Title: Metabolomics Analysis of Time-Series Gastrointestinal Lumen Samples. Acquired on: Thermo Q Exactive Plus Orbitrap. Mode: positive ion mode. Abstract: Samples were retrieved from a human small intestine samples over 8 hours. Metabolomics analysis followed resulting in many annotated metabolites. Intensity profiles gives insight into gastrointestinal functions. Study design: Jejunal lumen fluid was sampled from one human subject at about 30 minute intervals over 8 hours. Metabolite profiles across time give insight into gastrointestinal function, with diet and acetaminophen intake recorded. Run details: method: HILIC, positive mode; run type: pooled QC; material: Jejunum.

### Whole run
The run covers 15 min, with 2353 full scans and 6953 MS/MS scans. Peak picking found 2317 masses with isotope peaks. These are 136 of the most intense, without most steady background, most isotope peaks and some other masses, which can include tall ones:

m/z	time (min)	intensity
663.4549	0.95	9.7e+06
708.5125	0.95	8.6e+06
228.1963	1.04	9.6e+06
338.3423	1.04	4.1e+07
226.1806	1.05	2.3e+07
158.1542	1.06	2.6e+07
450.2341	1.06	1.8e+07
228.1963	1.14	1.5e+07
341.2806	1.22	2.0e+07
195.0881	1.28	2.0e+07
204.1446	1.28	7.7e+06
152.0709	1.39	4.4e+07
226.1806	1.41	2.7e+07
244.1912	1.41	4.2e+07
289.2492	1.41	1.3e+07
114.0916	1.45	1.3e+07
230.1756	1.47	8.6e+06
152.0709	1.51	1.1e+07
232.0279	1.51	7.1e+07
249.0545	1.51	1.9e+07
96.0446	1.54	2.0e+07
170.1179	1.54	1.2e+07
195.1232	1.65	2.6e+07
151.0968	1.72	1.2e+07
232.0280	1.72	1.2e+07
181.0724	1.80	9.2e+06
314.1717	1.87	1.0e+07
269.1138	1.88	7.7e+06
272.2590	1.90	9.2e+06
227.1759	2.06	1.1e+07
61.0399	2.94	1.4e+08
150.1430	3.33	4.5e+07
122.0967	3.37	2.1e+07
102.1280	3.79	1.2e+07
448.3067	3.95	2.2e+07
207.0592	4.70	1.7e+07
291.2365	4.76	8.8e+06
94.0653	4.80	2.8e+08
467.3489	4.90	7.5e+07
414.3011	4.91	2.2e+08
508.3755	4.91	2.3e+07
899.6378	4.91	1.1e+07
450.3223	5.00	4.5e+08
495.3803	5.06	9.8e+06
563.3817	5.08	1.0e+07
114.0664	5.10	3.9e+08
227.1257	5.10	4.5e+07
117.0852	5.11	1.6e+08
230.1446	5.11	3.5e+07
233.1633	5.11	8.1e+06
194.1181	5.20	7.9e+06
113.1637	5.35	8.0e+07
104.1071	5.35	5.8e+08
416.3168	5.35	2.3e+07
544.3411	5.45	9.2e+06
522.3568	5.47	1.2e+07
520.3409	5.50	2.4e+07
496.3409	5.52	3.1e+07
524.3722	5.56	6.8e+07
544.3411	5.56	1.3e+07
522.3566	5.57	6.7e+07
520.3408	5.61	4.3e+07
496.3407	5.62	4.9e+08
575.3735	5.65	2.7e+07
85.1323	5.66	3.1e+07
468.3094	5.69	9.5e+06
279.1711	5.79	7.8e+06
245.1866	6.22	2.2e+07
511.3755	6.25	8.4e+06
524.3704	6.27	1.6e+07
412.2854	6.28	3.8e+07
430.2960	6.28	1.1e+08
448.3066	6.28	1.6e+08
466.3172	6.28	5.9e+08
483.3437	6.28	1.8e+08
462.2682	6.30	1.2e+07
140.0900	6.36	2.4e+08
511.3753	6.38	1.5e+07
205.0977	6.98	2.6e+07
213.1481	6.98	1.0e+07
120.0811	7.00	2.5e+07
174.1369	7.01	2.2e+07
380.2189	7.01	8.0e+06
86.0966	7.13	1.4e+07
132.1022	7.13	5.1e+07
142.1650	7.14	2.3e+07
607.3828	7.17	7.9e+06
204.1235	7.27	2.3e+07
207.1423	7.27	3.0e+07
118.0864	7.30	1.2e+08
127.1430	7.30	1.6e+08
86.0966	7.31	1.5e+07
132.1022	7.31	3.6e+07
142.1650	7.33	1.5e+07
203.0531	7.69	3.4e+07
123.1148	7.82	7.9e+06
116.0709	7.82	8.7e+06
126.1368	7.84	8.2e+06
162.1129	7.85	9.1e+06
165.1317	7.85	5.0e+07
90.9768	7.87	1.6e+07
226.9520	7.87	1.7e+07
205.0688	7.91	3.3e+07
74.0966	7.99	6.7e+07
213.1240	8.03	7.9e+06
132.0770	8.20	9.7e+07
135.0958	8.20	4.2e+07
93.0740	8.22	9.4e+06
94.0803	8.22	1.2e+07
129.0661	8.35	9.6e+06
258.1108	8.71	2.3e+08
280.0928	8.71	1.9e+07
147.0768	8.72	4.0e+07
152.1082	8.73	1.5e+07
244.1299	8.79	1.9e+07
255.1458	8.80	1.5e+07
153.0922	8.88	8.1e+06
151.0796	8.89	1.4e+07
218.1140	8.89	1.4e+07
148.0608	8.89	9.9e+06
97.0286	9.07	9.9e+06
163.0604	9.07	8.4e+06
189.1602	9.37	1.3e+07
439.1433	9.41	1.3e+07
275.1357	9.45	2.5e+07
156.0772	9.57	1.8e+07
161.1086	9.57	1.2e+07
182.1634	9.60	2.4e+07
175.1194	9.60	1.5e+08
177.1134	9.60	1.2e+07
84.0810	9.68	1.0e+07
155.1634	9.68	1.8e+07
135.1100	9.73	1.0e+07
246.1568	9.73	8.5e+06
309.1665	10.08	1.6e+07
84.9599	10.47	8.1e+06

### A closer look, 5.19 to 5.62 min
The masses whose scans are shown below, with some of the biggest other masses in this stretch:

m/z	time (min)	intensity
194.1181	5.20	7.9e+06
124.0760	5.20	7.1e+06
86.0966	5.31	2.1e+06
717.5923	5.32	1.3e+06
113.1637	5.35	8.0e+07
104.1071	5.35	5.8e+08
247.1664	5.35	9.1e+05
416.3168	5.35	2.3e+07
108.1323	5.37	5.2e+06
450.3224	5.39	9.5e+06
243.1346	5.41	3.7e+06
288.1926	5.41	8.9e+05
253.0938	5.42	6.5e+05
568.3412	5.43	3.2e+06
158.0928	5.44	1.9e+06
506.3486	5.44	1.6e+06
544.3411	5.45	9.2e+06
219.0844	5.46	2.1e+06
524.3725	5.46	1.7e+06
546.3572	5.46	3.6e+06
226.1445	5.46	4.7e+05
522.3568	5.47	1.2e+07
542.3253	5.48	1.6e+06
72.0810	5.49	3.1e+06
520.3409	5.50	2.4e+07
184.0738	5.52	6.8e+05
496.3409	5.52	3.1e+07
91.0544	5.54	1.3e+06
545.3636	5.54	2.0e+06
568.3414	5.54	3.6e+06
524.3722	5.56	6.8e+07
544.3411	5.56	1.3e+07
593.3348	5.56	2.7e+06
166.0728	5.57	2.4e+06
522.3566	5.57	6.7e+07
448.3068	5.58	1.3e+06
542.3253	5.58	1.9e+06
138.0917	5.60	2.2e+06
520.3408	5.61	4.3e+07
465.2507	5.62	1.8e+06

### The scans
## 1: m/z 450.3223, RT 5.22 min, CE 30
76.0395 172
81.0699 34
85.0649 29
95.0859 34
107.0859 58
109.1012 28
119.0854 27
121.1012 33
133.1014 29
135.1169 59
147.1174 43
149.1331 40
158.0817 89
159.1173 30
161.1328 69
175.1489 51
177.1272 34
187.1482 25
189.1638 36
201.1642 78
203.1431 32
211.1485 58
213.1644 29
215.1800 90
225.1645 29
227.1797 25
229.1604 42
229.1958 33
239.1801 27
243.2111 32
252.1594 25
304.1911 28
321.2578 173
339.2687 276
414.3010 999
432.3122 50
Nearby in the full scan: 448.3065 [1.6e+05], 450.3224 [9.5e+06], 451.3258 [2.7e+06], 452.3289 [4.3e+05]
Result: Level 2: Glycoursodeoxycholic acid | C26H43NO5 | [M+H]+ | CC(CCC(=O)NCC(=O)O)C1CCC2C3C(O)CC4CC(O)CCC4(C)C3CCC12C Could also be glycodeoxycholic acid (CC(CCC(=O)NCC(=O)O)C1CCC2C3CCC4CC(O)CCC4(C)C3CC(O)C12C).
Peak formulas, by exact mass:
- 76.0395 C2H6NO2+
- 81.0699 C6H9+
- 85.0649 C5H9O+
- 95.0859 C7H11+
- 107.0859 C8H11+
- 109.1012 C8H13+
- 119.0854 C9H11+
- 121.1012 C9H13+
- 133.1014 C10H13+
- 135.1169 C10H15+
- 147.1174 C11H15+
- 149.1331 C11H17+
- 158.0817 C7H12NO3+
- 159.1173 C12H15+
- 161.1328 C12H17+
- 175.1489 C13H19+
- 177.1272 C12H17O+
- 187.1482 C14H19+
- 189.1638 C14H21+
- 201.1642 C15H21+
- 211.1485 C16H19+
- 213.1644 C16H21+
- 215.1800 C16H23+
- 227.1797 C17H23+
- 229.1958 C17H25+
- 239.1801 C18H23+
- 243.2111 C18H27+
- 252.1594 C14H22NO3+
- 321.2578 C24H33+
- 339.2687 C24H35O+
- 414.3010 C26H40NO3+ (2 H2O lost)
- 432.3122 C26H42NO4+ (H2O lost)

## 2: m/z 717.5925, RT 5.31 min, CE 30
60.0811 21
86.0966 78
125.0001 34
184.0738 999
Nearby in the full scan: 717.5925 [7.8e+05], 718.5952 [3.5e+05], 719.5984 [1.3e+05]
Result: sphingomyelin; SM 35:1;O2; C40H81N2O6P; [M+H]+. Only the total of carbons and double bonds is known.
Peak formulas, by exact mass:
- 86.0966 C5H12N+
- 184.0738 C5H15NO4P+

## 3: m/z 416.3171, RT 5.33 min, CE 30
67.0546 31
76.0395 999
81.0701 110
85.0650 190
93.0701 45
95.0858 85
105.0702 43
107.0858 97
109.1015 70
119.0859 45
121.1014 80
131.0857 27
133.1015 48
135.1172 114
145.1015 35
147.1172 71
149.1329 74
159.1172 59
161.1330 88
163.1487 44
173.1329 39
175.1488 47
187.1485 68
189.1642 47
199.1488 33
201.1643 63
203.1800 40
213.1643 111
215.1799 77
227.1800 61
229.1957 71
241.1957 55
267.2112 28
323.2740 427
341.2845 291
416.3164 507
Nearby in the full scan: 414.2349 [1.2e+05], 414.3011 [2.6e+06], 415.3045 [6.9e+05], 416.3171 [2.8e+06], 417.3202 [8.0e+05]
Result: Ion formula C26H42NO3+; adduct and structure open. Estimated probability 1.00.
Peak formulas, by exact mass:
- 76.0395 C2H6NO2+
- 81.0701 C6H9+
- 85.0650 C5H9O+
- 93.0701 C7H9+
- 95.0858 C7H11+
- 105.0702 C8H9+
- 107.0858 C8H11+
- 109.1015 C8H13+
- 119.0859 C9H11+
- 121.1014 C9H13+
- 133.1015 C10H13+
- 135.1172 C10H15+
- 147.1172 C11H15+
- 149.1329 C11H17+
- 159.1172 C12H15+
- 161.1330 C12H17+
- 163.1487 C12H19+
- 175.1488 C13H19+
- 187.1485 C14H19+
- 189.1642 C14H21+
- 201.1643 C15H21+
- 203.1800 C15H23+
- 213.1643 C16H21+
- 215.1799 C16H23+
- 227.1800 C17H23+
- 229.1957 C17H25+
- 241.1957 C18H25+
- 323.2740 C24H35+ (C2H7NO3 lost)
- 341.2845 C24H37O+ (C2H5NO2 lost)
- 416.3164 precursor

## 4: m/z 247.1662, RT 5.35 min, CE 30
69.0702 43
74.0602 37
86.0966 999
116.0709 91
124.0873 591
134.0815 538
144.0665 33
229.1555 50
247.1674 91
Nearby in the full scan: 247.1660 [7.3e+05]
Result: Ion formula C11H23N2O4+; adduct and structure open. Estimated probability 0.99.
Peak formulas, by exact mass:
- 69.0702 C5H9+
- 86.0966 C5H12N+
- 116.0709 C5H10NO2+
- 134.0815 C5H12NO3+
- 229.1555 C11H21N2O3+ (H2O lost)
- 247.1674 precursor

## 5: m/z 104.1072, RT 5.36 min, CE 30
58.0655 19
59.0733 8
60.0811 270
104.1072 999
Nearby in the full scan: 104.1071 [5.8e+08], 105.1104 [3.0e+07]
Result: Ion formula C5H14NO+; adduct and structure open. Possibly formed in the source. Estimated probability 1.00.
Peak formulas, by exact mass:
- 58.0655 C3H8N+ (C2H6O lost)
- 60.0811 C3H10N+ (C2H4O lost)
- 104.1072 precursor

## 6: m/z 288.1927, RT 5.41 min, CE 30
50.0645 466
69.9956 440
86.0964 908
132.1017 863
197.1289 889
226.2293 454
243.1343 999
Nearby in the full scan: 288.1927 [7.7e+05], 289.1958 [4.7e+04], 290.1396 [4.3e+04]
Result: Ion formula C13H26N3O4+; adduct and structure open. Estimated probability 0.99.
Peak formulas, by exact mass:
- 86.0964 C5H12N+
- 132.1017 C6H14NO2+
- 197.1289 C10H17N2O2+ (C3H9NO2 lost)
- 243.1343 C11H19N2O4+ (C2H7N lost)

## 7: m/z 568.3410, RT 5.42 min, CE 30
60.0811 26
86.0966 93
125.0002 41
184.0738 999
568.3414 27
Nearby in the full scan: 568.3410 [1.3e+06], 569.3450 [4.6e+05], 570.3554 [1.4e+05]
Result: LPC 22:6, C30H50NO7P, [M+H]+ (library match).
Peak formulas, by exact mass:
- 86.0966 C5H12N+
- 125.0002 C2H6O4P+
- 184.0738 C5H15NO4P+
- 568.3414 precursor

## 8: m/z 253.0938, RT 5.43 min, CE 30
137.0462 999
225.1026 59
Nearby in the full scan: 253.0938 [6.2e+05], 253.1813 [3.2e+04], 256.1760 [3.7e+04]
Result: Ion formula C10H13N4O4+; adduct and structure open. Estimated probability 1.00.
Possible structures for C10H12N4O4 [M+H]+ (probability):
- Deoxyinosine, O=c1[nH]cnc2c1ncn2C1CC(O)C(CO)O1 (0.21)
- O=c1[nH]cnc2c1ncn2C1OC(CO)CC1O (0.04)
- something else (0.75)
Peak formulas, by exact mass:
- 137.0462 C5H5N4O+

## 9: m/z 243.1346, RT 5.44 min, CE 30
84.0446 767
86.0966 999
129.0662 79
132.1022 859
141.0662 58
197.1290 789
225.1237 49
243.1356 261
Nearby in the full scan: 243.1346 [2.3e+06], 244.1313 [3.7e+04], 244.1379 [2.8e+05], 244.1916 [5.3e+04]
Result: Ion formula C11H19N2O4+; adduct and structure open. Possibly formed in the source. Estimated probability 1.00.
Peak formulas, by exact mass:
- 84.0446 C4H6NO+
- 86.0966 C5H12N+
- 129.0662 C5H9N2O2+
- 132.1022 C6H14NO2+
- 141.0662 C6H9N2O2+
- 197.1290 C10H17N2O2+ (CH2O2 lost)
- 225.1237 C11H17N2O3+ (H2O lost)
- 243.1356 precursor

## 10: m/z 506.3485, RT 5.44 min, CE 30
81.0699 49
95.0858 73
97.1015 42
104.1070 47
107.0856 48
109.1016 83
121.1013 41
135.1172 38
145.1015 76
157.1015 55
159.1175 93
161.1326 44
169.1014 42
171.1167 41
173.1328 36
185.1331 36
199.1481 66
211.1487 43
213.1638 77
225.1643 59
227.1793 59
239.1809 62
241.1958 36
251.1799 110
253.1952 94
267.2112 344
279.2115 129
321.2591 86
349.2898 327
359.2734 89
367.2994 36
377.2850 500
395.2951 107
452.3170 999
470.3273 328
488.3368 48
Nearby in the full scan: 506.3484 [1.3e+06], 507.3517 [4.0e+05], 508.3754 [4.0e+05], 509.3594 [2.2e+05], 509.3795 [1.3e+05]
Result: Ion C29H48NO6+, likely [M+H]+ of C29H47NO6; structure open. Estimated probability 0.88. Likely class: Steroids and steroid derivatives.
Peak formulas, by exact mass:
- 81.0699 C6H9+
- 95.0858 C7H11+
- 97.1015 C7H13+
- 104.1070 C5H14NO+
- 107.0856 C8H11+
- 109.1016 C8H13+
- 121.1013 C9H13+
- 145.1015 C11H13+
- 157.1015 C12H13+
- 159.1175 C12H15+
- 161.1326 C12H17+
- 169.1014 C13H13+
- 171.1167 C13H15+
- 199.1481 C15H19+
- 211.1487 C16H19+
- 213.1638 C16H21+
- 225.1643 C17H21+
- 227.1793 C17H23+
- 239.1809 C18H23+
- 251.1799 C19H23+
- 253.1952 C19H25+
- 267.2112 C20H27+
- 349.2898 C26H37+
- 359.2734 C27H35+
- 377.2850 C27H37O+
- 395.2951 C27H39O2+
- 452.3170 C29H42NO3+ (3 H2O lost)
- 470.3273 C29H44NO4+ (2 H2O lost)
- 488.3368 C29H46NO5+ (H2O lost)

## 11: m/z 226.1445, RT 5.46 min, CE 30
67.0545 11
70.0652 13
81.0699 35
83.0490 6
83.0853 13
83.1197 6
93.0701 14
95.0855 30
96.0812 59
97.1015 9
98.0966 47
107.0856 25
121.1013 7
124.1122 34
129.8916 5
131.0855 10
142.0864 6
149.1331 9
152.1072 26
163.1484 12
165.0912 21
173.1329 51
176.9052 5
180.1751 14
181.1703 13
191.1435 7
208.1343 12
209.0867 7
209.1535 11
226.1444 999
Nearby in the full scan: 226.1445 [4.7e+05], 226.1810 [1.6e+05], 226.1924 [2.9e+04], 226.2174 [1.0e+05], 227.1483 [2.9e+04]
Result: Ion formula C12H20NO3+; adduct and structure open. Estimated probability 0.99.
Peak formulas, by exact mass:
- 67.0545 C5H7+
- 70.0652 C4H8N+
- 81.0699 C6H9+
- 83.0490 C5H7O+
- 83.0853 C6H11+
- 93.0701 C7H9+
- 95.0855 C7H11+
- 96.0812 C6H10N+
- 97.1015 C7H13+
- 98.0966 C6H12N+
- 107.0856 C8H11+
- 121.1013 C9H13+
- 124.1122 C8H14N+
- 131.0855 C10H11+
- 142.0864 C7H12NO2+ (C5H8O lost)
- 149.1331 C11H17+ (CH3NO3 lost)
- 152.1072 C9H14NO+ (C3H6O2 lost)
- 165.0912 C10H13O2+ (C2H7NO lost)
- 208.1343 C12H18NO2+ (H2O lost)
- 226.1444 precursor

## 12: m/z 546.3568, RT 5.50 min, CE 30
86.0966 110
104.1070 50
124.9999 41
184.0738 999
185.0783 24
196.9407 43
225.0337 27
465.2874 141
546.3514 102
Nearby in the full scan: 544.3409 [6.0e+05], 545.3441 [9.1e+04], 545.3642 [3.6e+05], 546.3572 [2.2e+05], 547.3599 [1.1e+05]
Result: Lipid: LPC 20:3 (C28H52NO7P, [M+H]+). The chain is known only by its carbons and double bonds.
Peak formulas, by exact mass:
- 86.0966 C5H12N+
- 104.1070 C5H14NO+
- 124.9999 C2H6O4P+
- 184.0738 C5H15NO4P+
- 546.3514 precursor

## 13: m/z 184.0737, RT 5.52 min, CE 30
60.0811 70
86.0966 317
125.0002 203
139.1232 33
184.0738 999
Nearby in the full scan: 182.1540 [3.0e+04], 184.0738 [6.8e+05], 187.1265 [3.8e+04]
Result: Ion formula C5H15NO4P+; adduct and structure open. Estimated probability 1.00.
Peak formulas, by exact mass:
- 60.0811 C3H10N+
- 86.0966 C5H12N+ (H3PO4 lost)
- 125.0002 C2H6O4P+ (C3H9N lost)
- 184.0738 precursor

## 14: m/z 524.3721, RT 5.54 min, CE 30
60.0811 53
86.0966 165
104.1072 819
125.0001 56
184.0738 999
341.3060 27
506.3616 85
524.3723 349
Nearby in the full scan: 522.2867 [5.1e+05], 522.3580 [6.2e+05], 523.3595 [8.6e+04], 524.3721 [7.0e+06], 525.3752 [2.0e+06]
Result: [M+H]+ of LPC 18:0, C26H54NO7P (rule-based lipid annotation).
Peak formulas, by exact mass:
- 60.0811 C3H10N+
- 86.0966 C5H12N+
- 104.1072 C5H14NO+
- 125.0001 C2H6O4P+
- 184.0738 C5H15NO4P+
- 506.3616 C26H53NO6P+ (H2O lost)
- 524.3723 precursor

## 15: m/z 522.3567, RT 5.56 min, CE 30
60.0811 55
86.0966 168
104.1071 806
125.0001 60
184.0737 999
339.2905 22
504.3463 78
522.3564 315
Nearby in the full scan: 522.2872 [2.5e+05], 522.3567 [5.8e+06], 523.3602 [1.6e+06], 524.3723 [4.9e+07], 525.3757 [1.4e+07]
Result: lysophosphatidylcholine; LPC 18:1; C26H52NO7P; [M+H]+.
Peak formulas, by exact mass:
- 60.0811 C3H10N+
- 86.0966 C5H12N+
- 104.1071 C5H14NO+
- 125.0001 C2H6O4P+
- 184.0737 C5H15NO4P+
- 504.3463 C26H51NO6P+ (H2O lost)
- 522.3564 precursor

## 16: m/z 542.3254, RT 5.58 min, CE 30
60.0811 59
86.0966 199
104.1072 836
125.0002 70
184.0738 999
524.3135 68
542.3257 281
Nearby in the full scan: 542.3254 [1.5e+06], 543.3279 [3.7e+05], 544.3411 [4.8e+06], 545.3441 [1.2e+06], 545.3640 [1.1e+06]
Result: Fragments are those of a lysophosphatidylcholine. Mass fits LPC 20:5, C28H48NO7P, as [M+H]+.
Peak formulas, by exact mass:
- 60.0811 C3H10N+
- 86.0966 C5H12N+
- 104.1072 C5H14NO+
- 125.0002 C2H6O4P+
- 184.0738 C5H15NO4P+
- 524.3135 C28H47NO6P+ (H2O lost)
- 542.3257 precursor

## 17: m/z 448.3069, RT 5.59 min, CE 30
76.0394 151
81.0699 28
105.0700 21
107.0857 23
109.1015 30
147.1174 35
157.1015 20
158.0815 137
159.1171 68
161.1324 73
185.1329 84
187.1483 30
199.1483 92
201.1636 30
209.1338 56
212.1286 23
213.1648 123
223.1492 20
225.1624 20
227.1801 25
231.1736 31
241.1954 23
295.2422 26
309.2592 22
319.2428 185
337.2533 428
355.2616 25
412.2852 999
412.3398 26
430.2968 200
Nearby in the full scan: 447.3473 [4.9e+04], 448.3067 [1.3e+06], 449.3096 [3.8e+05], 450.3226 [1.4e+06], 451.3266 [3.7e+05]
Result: [M+H-H2O]+ of glycocholic acid (C26H43NO6); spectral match. CC(CCC(=O)NCC(=O)O)C1CCC2C3C(O)CC4CC(O)CCC4(C)C3CC(O)C12C.
Peak formulas, by exact mass:
- 76.0394 C2H6NO2+
- 81.0699 C6H9+
- 105.0700 C8H9+
- 107.0857 C8H11+
- 109.1015 C8H13+
- 147.1174 C11H15+
- 157.1015 C12H13+
- 158.0815 C7H12NO3+ (piece *C(C)CCC(=O)NCC(=O)O)
- 159.1171 C12H15+
- 161.1324 C12H17+
- 185.1329 C14H17+
- 199.1483 C15H19+
- 201.1636 C15H21+
- 209.1338 C16H17+
- 213.1648 C16H21+
- 223.1492 C17H19+
- 227.1801 C17H23+
- 241.1954 C18H25+
- 295.2422 C22H31+
- 319.2428 C24H31+
- 337.2533 C24H33O+
- 412.2852 C26H38NO3+ (2 H2O lost)
- 430.2968 C26H40NO4+ (H2O lost)

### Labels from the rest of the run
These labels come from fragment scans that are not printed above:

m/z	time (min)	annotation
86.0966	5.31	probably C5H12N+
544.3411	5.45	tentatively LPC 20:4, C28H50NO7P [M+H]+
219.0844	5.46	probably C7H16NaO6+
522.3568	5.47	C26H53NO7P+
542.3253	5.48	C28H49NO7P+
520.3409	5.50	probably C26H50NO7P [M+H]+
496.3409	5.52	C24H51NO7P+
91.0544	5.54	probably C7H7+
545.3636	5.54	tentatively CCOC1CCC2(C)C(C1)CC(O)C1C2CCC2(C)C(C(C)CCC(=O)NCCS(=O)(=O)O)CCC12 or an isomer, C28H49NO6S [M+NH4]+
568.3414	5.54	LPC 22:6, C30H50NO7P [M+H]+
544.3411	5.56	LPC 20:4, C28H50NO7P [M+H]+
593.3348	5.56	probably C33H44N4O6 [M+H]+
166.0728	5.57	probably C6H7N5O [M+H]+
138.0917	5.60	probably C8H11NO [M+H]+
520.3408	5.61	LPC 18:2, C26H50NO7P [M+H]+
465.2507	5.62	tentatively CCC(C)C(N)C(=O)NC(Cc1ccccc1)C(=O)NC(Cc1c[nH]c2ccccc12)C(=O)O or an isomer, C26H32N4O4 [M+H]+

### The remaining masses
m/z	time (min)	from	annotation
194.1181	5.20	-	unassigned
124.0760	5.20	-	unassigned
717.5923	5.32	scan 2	SM 35:1;O2, C40H81N2O6P [M+H]+
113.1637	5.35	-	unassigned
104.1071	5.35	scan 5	C5H14NO+
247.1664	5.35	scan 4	C11H23N2O4+
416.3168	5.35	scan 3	C26H42NO3+
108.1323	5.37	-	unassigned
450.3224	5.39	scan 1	putatively Glycoursodeoxycholic acid or an isomer, C26H43NO5 [M+H]+
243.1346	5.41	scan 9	C11H19N2O4+
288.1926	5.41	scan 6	C13H26N3O4+
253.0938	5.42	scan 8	C10H13N4O4+
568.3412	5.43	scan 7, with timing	putatively LPC 22:6, C30H50NO7P [M+H]+, though it may just be [M+Na]+ of the molecule that gives 546.3572 (LPC 20:3)
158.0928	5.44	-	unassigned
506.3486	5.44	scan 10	probably C29H47NO6 [M+H]+
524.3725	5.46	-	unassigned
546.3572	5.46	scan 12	LPC 20:3, C28H52NO7P [M+H]+
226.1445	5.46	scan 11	C12H20NO3+
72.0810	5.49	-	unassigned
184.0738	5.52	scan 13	C5H15NO4P+
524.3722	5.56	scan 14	LPC 18:0, C26H54NO7P [M+H]+
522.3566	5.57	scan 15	LPC 18:1, C26H52NO7P [M+H]+
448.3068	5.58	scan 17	putatively glycocholic acid, C26H43NO6 [M+H-H2O]+
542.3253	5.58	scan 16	LPC 20:5, C28H48NO7P [M+H]+